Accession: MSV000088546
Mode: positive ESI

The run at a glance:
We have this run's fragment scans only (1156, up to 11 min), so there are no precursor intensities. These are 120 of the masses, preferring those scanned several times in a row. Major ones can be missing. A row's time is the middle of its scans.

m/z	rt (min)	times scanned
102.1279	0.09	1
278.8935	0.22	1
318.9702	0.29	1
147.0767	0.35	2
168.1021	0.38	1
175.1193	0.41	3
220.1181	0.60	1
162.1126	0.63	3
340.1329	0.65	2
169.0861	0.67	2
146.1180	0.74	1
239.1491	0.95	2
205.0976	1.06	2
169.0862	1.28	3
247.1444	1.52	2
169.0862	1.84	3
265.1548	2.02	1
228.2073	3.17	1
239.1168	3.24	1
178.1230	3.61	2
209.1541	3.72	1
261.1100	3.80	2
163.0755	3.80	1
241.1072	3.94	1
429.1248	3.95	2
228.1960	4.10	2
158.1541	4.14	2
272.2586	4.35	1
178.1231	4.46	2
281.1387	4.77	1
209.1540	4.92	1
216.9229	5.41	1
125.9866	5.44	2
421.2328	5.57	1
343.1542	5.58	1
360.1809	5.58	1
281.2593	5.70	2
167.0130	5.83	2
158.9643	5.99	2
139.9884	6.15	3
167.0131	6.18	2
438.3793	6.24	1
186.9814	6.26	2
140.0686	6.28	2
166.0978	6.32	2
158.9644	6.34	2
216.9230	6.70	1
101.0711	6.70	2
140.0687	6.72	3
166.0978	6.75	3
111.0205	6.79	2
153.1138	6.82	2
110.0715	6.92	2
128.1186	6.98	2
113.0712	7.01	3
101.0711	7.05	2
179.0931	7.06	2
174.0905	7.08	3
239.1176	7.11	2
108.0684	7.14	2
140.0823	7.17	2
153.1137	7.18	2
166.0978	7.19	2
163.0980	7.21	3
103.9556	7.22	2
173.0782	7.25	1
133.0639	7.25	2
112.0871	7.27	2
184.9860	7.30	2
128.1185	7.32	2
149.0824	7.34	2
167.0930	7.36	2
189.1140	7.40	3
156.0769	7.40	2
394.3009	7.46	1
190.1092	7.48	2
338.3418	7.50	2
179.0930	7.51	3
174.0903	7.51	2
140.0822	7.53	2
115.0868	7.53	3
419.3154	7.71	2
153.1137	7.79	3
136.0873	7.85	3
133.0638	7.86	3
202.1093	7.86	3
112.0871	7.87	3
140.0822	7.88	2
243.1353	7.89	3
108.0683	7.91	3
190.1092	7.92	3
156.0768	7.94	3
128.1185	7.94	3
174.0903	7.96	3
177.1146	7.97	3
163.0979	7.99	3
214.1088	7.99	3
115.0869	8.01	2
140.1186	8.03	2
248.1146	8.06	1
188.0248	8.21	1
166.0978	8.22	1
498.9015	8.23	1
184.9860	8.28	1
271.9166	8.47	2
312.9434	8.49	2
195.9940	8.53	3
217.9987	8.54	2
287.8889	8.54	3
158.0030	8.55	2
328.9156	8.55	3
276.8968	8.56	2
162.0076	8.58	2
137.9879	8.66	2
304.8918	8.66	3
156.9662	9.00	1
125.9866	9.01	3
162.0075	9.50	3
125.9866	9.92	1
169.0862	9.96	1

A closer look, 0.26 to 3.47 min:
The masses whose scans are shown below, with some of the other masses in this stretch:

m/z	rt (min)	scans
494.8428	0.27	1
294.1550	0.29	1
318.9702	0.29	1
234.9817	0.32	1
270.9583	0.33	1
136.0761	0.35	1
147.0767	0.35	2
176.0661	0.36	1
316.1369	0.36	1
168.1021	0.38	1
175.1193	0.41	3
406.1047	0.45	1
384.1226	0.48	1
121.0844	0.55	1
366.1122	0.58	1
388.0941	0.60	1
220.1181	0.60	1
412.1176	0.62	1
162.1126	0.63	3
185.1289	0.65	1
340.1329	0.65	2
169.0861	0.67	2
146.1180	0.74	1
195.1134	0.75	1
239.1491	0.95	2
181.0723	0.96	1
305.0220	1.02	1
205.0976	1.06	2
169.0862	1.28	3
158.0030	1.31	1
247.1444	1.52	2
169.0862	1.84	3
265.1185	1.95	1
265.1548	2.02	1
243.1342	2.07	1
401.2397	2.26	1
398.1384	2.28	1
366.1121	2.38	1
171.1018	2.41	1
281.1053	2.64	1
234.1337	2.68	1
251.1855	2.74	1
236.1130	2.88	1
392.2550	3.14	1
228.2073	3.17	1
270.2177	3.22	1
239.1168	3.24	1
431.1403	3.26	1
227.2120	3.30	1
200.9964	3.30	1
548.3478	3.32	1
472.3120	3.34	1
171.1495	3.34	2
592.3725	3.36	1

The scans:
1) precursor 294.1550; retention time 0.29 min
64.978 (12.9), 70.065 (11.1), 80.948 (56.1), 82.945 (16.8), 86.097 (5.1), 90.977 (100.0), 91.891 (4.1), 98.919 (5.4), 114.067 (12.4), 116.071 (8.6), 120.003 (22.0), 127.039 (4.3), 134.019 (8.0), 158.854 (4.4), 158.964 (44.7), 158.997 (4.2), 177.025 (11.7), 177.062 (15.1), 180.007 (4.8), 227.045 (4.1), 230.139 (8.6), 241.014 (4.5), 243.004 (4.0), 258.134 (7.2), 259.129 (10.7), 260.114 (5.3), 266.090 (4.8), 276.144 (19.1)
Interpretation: Likely formula C12H23NO7 ([M+H]+, ion C12H24NO7+). Much of the strong signal is not assigned to this ion.

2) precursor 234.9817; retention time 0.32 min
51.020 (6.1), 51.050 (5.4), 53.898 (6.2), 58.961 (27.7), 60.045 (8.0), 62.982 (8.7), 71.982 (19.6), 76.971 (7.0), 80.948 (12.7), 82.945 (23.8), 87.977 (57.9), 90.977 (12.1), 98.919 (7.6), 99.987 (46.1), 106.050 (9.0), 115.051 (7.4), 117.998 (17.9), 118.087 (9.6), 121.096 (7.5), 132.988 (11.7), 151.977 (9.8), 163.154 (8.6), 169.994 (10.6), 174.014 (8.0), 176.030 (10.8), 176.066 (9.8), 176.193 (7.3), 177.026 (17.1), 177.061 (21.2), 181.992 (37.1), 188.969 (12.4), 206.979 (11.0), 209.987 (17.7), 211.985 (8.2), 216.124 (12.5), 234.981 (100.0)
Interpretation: No formula scored well. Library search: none.

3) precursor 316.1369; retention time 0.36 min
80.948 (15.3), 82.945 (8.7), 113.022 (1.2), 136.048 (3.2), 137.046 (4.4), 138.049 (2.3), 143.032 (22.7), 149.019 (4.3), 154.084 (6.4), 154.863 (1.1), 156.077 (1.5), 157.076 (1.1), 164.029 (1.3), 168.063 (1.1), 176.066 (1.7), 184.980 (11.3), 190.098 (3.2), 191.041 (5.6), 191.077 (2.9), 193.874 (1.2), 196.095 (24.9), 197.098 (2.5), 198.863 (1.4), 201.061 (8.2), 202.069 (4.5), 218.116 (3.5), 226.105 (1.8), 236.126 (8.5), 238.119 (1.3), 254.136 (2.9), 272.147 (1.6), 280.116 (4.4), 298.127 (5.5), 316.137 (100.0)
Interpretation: Comes out with scan 1, and the two masses fit one molecule, C12H23NO7, as [M+H]+ there and [M+Na]+ here. [M+Na]+ of C12H23NO7; probably CC(C)CC(NC(C=O)C(O)C(O)C(O)CO)C(=O)O or a near isomer. (p = 0.73).
Peaks: m/z 316.137 C12H23NNaO7+ precursor | m/z 298.127 C12H21NNaO6+ | m/z 272.147 C11H23NNaO5+ | m/z 254.136 C11H21NNaO4+ | m/z 236.126 C11H19NNaO3+ | m/z 226.105 C9H17NNaO4+ | m/z 202.069 C6H13NNaO5+ | m/z 196.095 C8H15NNaO3+ | m/z 168.063 C6H11NNaO3+ | m/z 154.084 C6H13NNaO2+ | m/z 143.032 C4H8NaO4+ | m/z 113.022 C3H6NaO3+
Candidates for C12H23NO7 [M+Na]+, with the chance of each: CC(C)CC(NC(C=O)C(O)C(O)C(O)CO)C(=O)O, p=0.24 | CCC(C)C(NC(C=O)C(O)C(O)C(O)CO)C(=O)O (in silico), p=0.04 | other, p=0.72

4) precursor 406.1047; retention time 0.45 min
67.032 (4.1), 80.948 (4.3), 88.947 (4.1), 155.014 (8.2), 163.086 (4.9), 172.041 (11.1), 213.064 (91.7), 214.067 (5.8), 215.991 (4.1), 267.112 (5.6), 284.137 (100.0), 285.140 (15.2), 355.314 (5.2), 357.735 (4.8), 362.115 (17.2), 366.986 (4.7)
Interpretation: Ion formula probably C16H21N3NaO6S+. (p = 0.57).
Peaks: m/z 362.115 C15H21N3NaO4S+ | m/z 284.137 C14H19N3NaO2+ | m/z 213.064 C10H10N2NaO2+ | m/z 163.086 C9H11N2O+
Candidates for C16H21N3O6S [M+Na]+, with the chance of each: amoxicilloic acid, CC1(C)SC(C(NC(=O)C(N)c2ccc(O)cc2)C(=O)O)NC1C(=O)O, p=0.45 | other, p=0.55

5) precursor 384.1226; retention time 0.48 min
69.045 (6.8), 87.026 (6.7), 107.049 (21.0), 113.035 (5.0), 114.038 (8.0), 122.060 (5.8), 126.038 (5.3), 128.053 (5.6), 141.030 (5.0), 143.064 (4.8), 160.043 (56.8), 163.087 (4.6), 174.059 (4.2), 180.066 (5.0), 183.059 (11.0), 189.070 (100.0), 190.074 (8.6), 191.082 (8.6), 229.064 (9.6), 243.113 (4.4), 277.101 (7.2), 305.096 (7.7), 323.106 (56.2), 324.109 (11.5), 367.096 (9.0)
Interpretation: Tentatively amoxicilloic acid, CC1(C)SC(C(NC(=O)C(N)c2ccc(O)cc2)C(=O)O)NC1C(=O)O or a related isomer (C16H21N3O6S, [M+H]+). (p = 0.57).
Peaks: m/z 367.096 C16H19N2O6S+ | m/z 323.106 C15H19N2O4S+ | m/z 305.096 C15H17N2O3S+ | m/z 277.101 C14H17N2O2S+ | m/z 243.113 C14H15N2O2+ | m/z 229.064 C9H13N2O3S+ | m/z 191.082 C10H11N2O2+ | m/z 183.059 C8H11N2OS+ | m/z 180.066 C9H10NO3+ | m/z 174.059 C7H12NO2S+ | m/z 163.087 C9H11N2O+ | m/z 160.043 C6H10NO2S+ | m/z 143.064 C6H11N2S+ | m/z 141.030 C5H5N2O3+ | m/z 128.053 C6H10NS+ | m/z 126.038 C6H8NS+ | m/z 122.060 C7H8NO+ | m/z 114.038 C5H8NS+ | m/z 113.035 C4H5N2O2+ | m/z 107.049 C7H7O+ | m/z 87.026 C4H7S+ | m/z 69.045 C3H5N2+

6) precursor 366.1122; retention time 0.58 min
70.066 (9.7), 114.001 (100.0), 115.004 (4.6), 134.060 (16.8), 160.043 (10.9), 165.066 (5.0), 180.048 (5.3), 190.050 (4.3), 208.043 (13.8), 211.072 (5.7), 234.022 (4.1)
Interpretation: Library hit: Amoxicillin; C16H19N3O5S; [M+H]+; S1C2C(NC(=O)C(N)c3ccc(O)cc3)C(=O)N2C(C(=O)O)C1(C)C.
Peaks: m/z 234.022 C11H8NO3S+ | m/z 211.072 C9H11N2O4+ | m/z 208.043 C10H10NO2S+ | m/z 190.050 C10H8NO3+ | m/z 180.048 C9H10NOS+ | m/z 165.066 C8H9N2O2+ from *NC(=O)C(N)c1ccc(O)cc1 | m/z 160.043 C6H10NO2S+ | m/z 134.060 C8H8NO+ | m/z 114.001 C4H4NOS+ | m/z 70.066 C4H8N+

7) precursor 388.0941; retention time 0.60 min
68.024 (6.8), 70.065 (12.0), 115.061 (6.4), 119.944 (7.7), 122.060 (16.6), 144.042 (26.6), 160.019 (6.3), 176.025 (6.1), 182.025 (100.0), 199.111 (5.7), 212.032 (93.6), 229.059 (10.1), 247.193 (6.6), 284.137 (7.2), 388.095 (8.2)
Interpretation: Appears at about the same time as scan 6, and together they fit one molecule, C16H19N3O5S, as [M+H]+ there and [M+Na]+ here. Level 3: C16H19N3O5S | [M+Na]+ | Amoxicillin or isomer | CC1(C)SC2C(NC(=O)C(N)c3ccc(O)cc3)C(=O)N2C1C(=O)O.
Peaks: m/z 388.095 C16H19N3NaO5S+ precursor | m/z 284.137 C14H19N3NaO2+ | m/z 229.059 C10H10N2NaO3+ | m/z 212.032 C10H7NNaO3+ | m/z 144.042 C7H7NNaO+ | m/z 122.060 C7H8NO+

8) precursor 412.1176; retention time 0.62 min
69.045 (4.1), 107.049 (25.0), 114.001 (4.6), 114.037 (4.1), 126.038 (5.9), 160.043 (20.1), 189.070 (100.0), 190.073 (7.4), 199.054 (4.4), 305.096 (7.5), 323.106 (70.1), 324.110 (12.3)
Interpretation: Candidate ion formulas, none certain: C17H22N3O7S+ 0.72. Top candidate: [M+H]+ of C17H21N3O7S. Assuming C17H22N3O7S+: peaks explained: 323.106 C15H19N2O4S+, 305.096 C15H17N2O3S+, 160.043 C6H10NO2S+, 126.038 C6H8NS+, 114.037 C5H8NS+, 114.001 C4H4NOS+, 107.049 C7H7O+, 69.045 C3H5N2+. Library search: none.

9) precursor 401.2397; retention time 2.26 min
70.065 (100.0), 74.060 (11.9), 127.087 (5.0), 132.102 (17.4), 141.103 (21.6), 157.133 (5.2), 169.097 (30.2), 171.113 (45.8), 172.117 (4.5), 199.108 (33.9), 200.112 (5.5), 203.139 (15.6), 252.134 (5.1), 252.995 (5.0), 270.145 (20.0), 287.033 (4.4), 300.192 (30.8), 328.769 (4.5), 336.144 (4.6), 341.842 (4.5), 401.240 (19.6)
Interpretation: Likely formula C18H32N4O6 ([M+H]+, ion C18H33N4O6+). (p = 0.98).
Peaks: m/z 401.240 C18H33N4O6+ precursor | m/z 300.192 C14H26N3O4+ | m/z 270.145 C12H20N3O4+ | m/z 252.134 C12H18N3O3+ | m/z 203.139 C9H19N2O3+ | m/z 199.108 C9H15N2O3+ | m/z 171.113 C8H15N2O2+ | m/z 169.097 C8H13N2O2+ | m/z 157.133 C8H17N2O+ | m/z 141.103 C7H13N2O+ | m/z 132.102 C6H14NO2+ | m/z 127.087 C6H11N2O+ | m/z 74.060 C3H8NO+ | m/z 70.065 C4H8N+
Candidates for C18H32N4O6 [M+H]+, with the chance of each: CC(C)CC(NC(=O)C(C)NC(=O)C1CCCN1C(=O)C(N)C(C)O)C(=O)O (in silico), p=0.10 | CCC(C)C(NC(=O)C(C)NC(=O)C1CCCN1C(=O)C(N)C(C)O)C(=O)O (in silico), p=0.03 | other, p=0.87

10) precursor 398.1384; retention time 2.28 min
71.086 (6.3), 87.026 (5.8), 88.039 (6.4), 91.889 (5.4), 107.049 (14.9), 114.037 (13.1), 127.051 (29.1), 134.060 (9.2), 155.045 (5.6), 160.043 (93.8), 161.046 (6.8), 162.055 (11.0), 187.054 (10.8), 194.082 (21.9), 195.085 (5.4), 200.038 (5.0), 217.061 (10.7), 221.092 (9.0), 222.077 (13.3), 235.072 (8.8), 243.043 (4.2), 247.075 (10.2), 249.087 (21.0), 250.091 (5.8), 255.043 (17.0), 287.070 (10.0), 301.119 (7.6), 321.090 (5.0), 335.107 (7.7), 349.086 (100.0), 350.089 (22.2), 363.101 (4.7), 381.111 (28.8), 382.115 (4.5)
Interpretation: Composition C17H24N3O6S+; not identified further. (p = 0.97).
Peaks: m/z 381.111 C17H21N2O6S+ | m/z 363.101 C17H19N2O5S+ | m/z 349.086 C16H17N2O5S+ | m/z 335.107 C16H19N2O4S+ | m/z 321.090 C15H17N2O4S+ | m/z 301.119 C16H17N2O4+ | m/z 287.070 C11H15N2O5S+ | m/z 255.043 C10H11N2O4S+ | m/z 249.087 C12H13N2O4+ | m/z 247.075 C9H15N2O4S+ | m/z 243.043 C9H11N2O4S+ | m/z 235.072 C11H11N2O4+ | m/z 222.077 C11H12NO4+ | m/z 221.092 C11H13N2O3+ | m/z 217.061 C11H9N2O3+ | m/z 200.038 C8H10NO3S+ | m/z 194.082 C10H12NO3+ | m/z 162.055 C9H8NO2+ | m/z 160.043 C6H10NO2S+ | m/z 155.045 C6H7N2O3+ | m/z 134.060 C8H8NO+ | m/z 127.051 C5H7N2O2+ | m/z 114.037 C5H8NS+ | m/z 107.049 C7H7O+ | m/z 88.039 C3H6NO2+ | m/z 87.026 C4H7S+ | m/z 71.086 C5H11+

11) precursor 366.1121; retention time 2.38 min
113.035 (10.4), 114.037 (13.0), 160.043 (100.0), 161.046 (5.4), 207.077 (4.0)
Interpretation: Likely formula C16H19N3O5S ([M+H]+, ion C16H20N3O5S+). (p = 0.99).
Peaks: m/z 207.077 C10H11N2O3+ | m/z 160.043 C6H10NO2S+ | m/z 114.037 C5H8NS+ | m/z 113.035 C4H5N2O2+
Candidates for C16H19N3O5S [M+H]+, with the chance of each: amoxicillin diketopiperazine, CC1(C)SC(C2NC(=O)C(c3ccc(O)cc3)NC2=O)NC1C(=O)O, p=0.18 | other, p=0.82

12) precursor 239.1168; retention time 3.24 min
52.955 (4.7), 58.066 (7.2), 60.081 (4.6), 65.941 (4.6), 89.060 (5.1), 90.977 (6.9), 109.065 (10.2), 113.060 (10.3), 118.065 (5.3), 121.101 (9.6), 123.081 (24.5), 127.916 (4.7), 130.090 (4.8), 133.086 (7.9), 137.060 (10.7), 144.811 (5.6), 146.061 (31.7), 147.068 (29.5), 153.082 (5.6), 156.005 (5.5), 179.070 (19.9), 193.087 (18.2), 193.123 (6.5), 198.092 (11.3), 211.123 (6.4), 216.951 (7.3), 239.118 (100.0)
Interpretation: Mass differences fit CO to 211.123. Small ions: 133.086 C6H13O3+, 123.081 C8H11O+, 121.101 C9H13+, 118.065 C8H8N+, 109.065 C7H9O+, 89.060 C4H9O2+, 60.081 C3H10N+, 58.066 C3H8N+. No formula scored well. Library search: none.

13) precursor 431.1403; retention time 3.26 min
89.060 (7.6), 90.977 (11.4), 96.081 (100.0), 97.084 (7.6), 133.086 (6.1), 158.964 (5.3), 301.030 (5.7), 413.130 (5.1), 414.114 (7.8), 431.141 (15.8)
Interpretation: Small ions: 133.086 C6H13O3+, 96.081 C6H10N+, 89.060 C4H9O2+. Candidate ion formulas, none certain: C16H23N4O10+ 0.41. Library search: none.

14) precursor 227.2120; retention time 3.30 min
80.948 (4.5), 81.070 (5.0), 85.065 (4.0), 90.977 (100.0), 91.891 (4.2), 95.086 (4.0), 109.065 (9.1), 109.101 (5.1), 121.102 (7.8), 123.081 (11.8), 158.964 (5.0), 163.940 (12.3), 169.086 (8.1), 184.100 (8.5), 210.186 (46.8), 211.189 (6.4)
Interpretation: Ion formula probably C13H27N2O+. Much of the strong signal is not assigned to this ion.

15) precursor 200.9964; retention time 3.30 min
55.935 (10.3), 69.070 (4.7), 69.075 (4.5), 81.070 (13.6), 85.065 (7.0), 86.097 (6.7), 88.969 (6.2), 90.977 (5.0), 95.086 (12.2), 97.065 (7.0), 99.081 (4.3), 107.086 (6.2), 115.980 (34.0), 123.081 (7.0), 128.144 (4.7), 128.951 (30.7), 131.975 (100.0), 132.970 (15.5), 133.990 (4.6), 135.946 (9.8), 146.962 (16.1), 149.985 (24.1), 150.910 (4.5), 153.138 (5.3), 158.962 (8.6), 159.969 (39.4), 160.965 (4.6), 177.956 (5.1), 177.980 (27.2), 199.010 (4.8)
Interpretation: Reads as inorganic or metal-containing ion. (p = 0.80)

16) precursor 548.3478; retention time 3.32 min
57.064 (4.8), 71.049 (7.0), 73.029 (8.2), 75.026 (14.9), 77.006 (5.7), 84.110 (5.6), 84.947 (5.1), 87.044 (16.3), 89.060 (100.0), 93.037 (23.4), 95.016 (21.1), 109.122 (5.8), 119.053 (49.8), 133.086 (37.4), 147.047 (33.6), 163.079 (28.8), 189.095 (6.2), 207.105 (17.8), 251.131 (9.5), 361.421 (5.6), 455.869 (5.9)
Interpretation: Small ions: 133.086 C6H13O3+, 89.060 C4H9O2+, 87.044 C4H7O2+, 73.029 C3H5O2+, 71.049 C4H7O+. No formula scored well. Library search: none.

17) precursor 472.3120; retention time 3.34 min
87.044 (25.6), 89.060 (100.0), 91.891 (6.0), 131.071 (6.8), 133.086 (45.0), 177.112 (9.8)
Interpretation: Likely formula C21H42O10 ([M+NH4]+, ion C21H46NO10+). (p = 0.89). Likely class: Organooxygen compounds.
Peaks: m/z 177.112 C8H17O4+ | m/z 133.086 C6H13O3+ | m/z 131.071 C6H11O3+ | m/z 89.060 C4H9O2+ | m/z 87.044 C4H7O2+
Candidates for C21H42O10 [M+NH4]+, with the chance of each: C=C(C)OCCOCCOCCOCCOCCOCCOCCOCCOCCO (in silico), p=0.08 | CC1(C)OCCOCCOCCOCCOCCOCCOCCOCCOCCO1 (in silico), p=0.04 | other, p=0.88

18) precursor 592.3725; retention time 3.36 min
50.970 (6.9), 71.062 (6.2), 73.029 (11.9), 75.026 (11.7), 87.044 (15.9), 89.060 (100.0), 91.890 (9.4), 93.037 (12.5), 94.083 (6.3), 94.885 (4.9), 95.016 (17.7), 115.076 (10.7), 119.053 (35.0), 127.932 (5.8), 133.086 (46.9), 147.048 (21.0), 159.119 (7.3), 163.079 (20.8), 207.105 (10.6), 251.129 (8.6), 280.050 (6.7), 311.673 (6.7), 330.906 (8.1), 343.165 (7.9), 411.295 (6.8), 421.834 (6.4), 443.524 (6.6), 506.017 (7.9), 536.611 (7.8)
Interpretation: Small ions: 133.086 C6H13O3+, 115.076 C6H11O2+, 89.060 C4H9O2+, 87.044 C4H7O2+, 73.029 C3H5O2+. No formula scored well. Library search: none.

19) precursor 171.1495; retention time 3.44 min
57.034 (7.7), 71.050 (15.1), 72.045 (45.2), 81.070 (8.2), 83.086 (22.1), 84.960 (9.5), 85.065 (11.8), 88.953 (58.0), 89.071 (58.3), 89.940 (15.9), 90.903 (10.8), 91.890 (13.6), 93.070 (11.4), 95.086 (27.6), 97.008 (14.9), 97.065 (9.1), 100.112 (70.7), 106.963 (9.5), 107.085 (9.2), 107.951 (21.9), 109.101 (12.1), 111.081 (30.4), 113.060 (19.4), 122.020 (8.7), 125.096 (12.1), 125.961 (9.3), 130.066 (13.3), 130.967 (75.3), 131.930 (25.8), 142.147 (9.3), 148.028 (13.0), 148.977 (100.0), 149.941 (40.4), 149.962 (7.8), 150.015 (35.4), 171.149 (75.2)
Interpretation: Ion formula probably C9H19N2O+. Much of the strong signal is not assigned to this ion.

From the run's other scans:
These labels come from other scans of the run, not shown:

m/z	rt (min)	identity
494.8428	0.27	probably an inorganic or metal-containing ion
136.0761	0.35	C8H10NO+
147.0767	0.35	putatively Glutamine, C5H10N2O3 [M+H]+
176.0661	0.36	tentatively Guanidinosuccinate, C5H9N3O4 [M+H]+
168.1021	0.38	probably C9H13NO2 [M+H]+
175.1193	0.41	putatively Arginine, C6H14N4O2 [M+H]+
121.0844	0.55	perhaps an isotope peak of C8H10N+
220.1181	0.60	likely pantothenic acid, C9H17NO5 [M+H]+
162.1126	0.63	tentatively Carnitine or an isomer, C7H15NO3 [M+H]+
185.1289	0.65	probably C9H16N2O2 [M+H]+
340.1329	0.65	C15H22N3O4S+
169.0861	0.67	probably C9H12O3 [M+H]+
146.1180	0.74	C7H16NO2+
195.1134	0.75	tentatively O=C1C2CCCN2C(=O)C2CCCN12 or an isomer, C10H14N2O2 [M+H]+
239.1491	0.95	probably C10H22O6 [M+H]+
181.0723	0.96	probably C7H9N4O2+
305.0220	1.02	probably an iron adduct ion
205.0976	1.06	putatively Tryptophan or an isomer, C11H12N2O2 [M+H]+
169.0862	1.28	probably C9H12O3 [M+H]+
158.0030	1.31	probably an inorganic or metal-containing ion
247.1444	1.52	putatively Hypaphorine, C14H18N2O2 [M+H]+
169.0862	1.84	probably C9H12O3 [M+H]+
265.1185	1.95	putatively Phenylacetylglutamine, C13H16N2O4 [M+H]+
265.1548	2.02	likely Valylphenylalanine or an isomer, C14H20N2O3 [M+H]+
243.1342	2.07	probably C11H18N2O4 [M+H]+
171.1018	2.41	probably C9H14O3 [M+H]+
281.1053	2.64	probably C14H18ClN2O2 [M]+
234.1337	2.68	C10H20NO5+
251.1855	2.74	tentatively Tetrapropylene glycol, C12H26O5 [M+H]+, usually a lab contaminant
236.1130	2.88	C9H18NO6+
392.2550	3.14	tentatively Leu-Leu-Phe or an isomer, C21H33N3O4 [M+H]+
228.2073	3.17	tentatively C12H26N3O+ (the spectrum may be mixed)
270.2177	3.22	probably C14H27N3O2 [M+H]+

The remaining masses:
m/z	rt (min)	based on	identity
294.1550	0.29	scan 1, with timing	probably [M+H]+ of the molecule that gives 316.1369 (likely CC(C)CC(NC(C=O)C(O)C(O)C(O)CO)C(=O)O or an isomer)
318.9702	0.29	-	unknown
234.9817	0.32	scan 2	unknown
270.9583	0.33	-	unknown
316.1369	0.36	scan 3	likely CC(C)CC(NC(C=O)C(O)C(O)C(O)CO)C(=O)O or an isomer, C12H23NO7 [M+Na]+
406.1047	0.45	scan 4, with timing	probably [M+Na]+ of the molecule that gives 384.1226 (tentatively amoxicilloic acid or an isomer)
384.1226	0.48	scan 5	tentatively amoxicilloic acid or an isomer, C16H21N3O6S [M+H]+
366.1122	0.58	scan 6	putatively Amoxicillin, C16H19N3O5S [M+H]+
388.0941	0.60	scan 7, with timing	probably [M+Na]+ of the molecule that gives 366.1122 (putatively Amoxicillin)
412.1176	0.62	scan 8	unknown
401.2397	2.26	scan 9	probably C18H32N4O6 [M+H]+
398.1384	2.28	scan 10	C17H24N3O6S+
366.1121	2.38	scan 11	probably C16H19N3O5S [M+H]+
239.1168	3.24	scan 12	unknown
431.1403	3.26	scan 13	unknown
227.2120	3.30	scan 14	tentatively C13H27N2O+ (the spectrum may be mixed)
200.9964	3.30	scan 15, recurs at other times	probably an inorganic or metal-containing ion (perhaps background, or a peak's tail)
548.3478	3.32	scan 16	unknown
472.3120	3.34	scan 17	probably C21H42O10 [M+NH4]+, in a PEG-type series, so probably a contaminant
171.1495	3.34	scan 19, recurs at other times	tentatively C9H19N2O+ (the spectrum may be mixed) (perhaps background, or a peak's tail)
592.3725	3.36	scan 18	unknown

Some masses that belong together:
- At 0.36 min, 2 masses probably come from one molecule, likely CC(C)CC(NC(C=O)C(O)C(O)C(O)CO)C(=O)O or an isomer (C12H23NO7): 316.1369 [M+Na]+ and 294.1550 [M+H]+.
- At 0.48 min, 2 masses probably come from one molecule, tentatively amoxicilloic acid or an isomer (C16H21N3O6S): 384.1226 [M+H]+ and 406.1047 [M+Na]+.
- At 0.58 min, 2 masses probably come from one molecule, putatively Amoxicillin (C16H19N3O5S): 366.1122 [M+H]+ and 388.0941 [M+Na]+.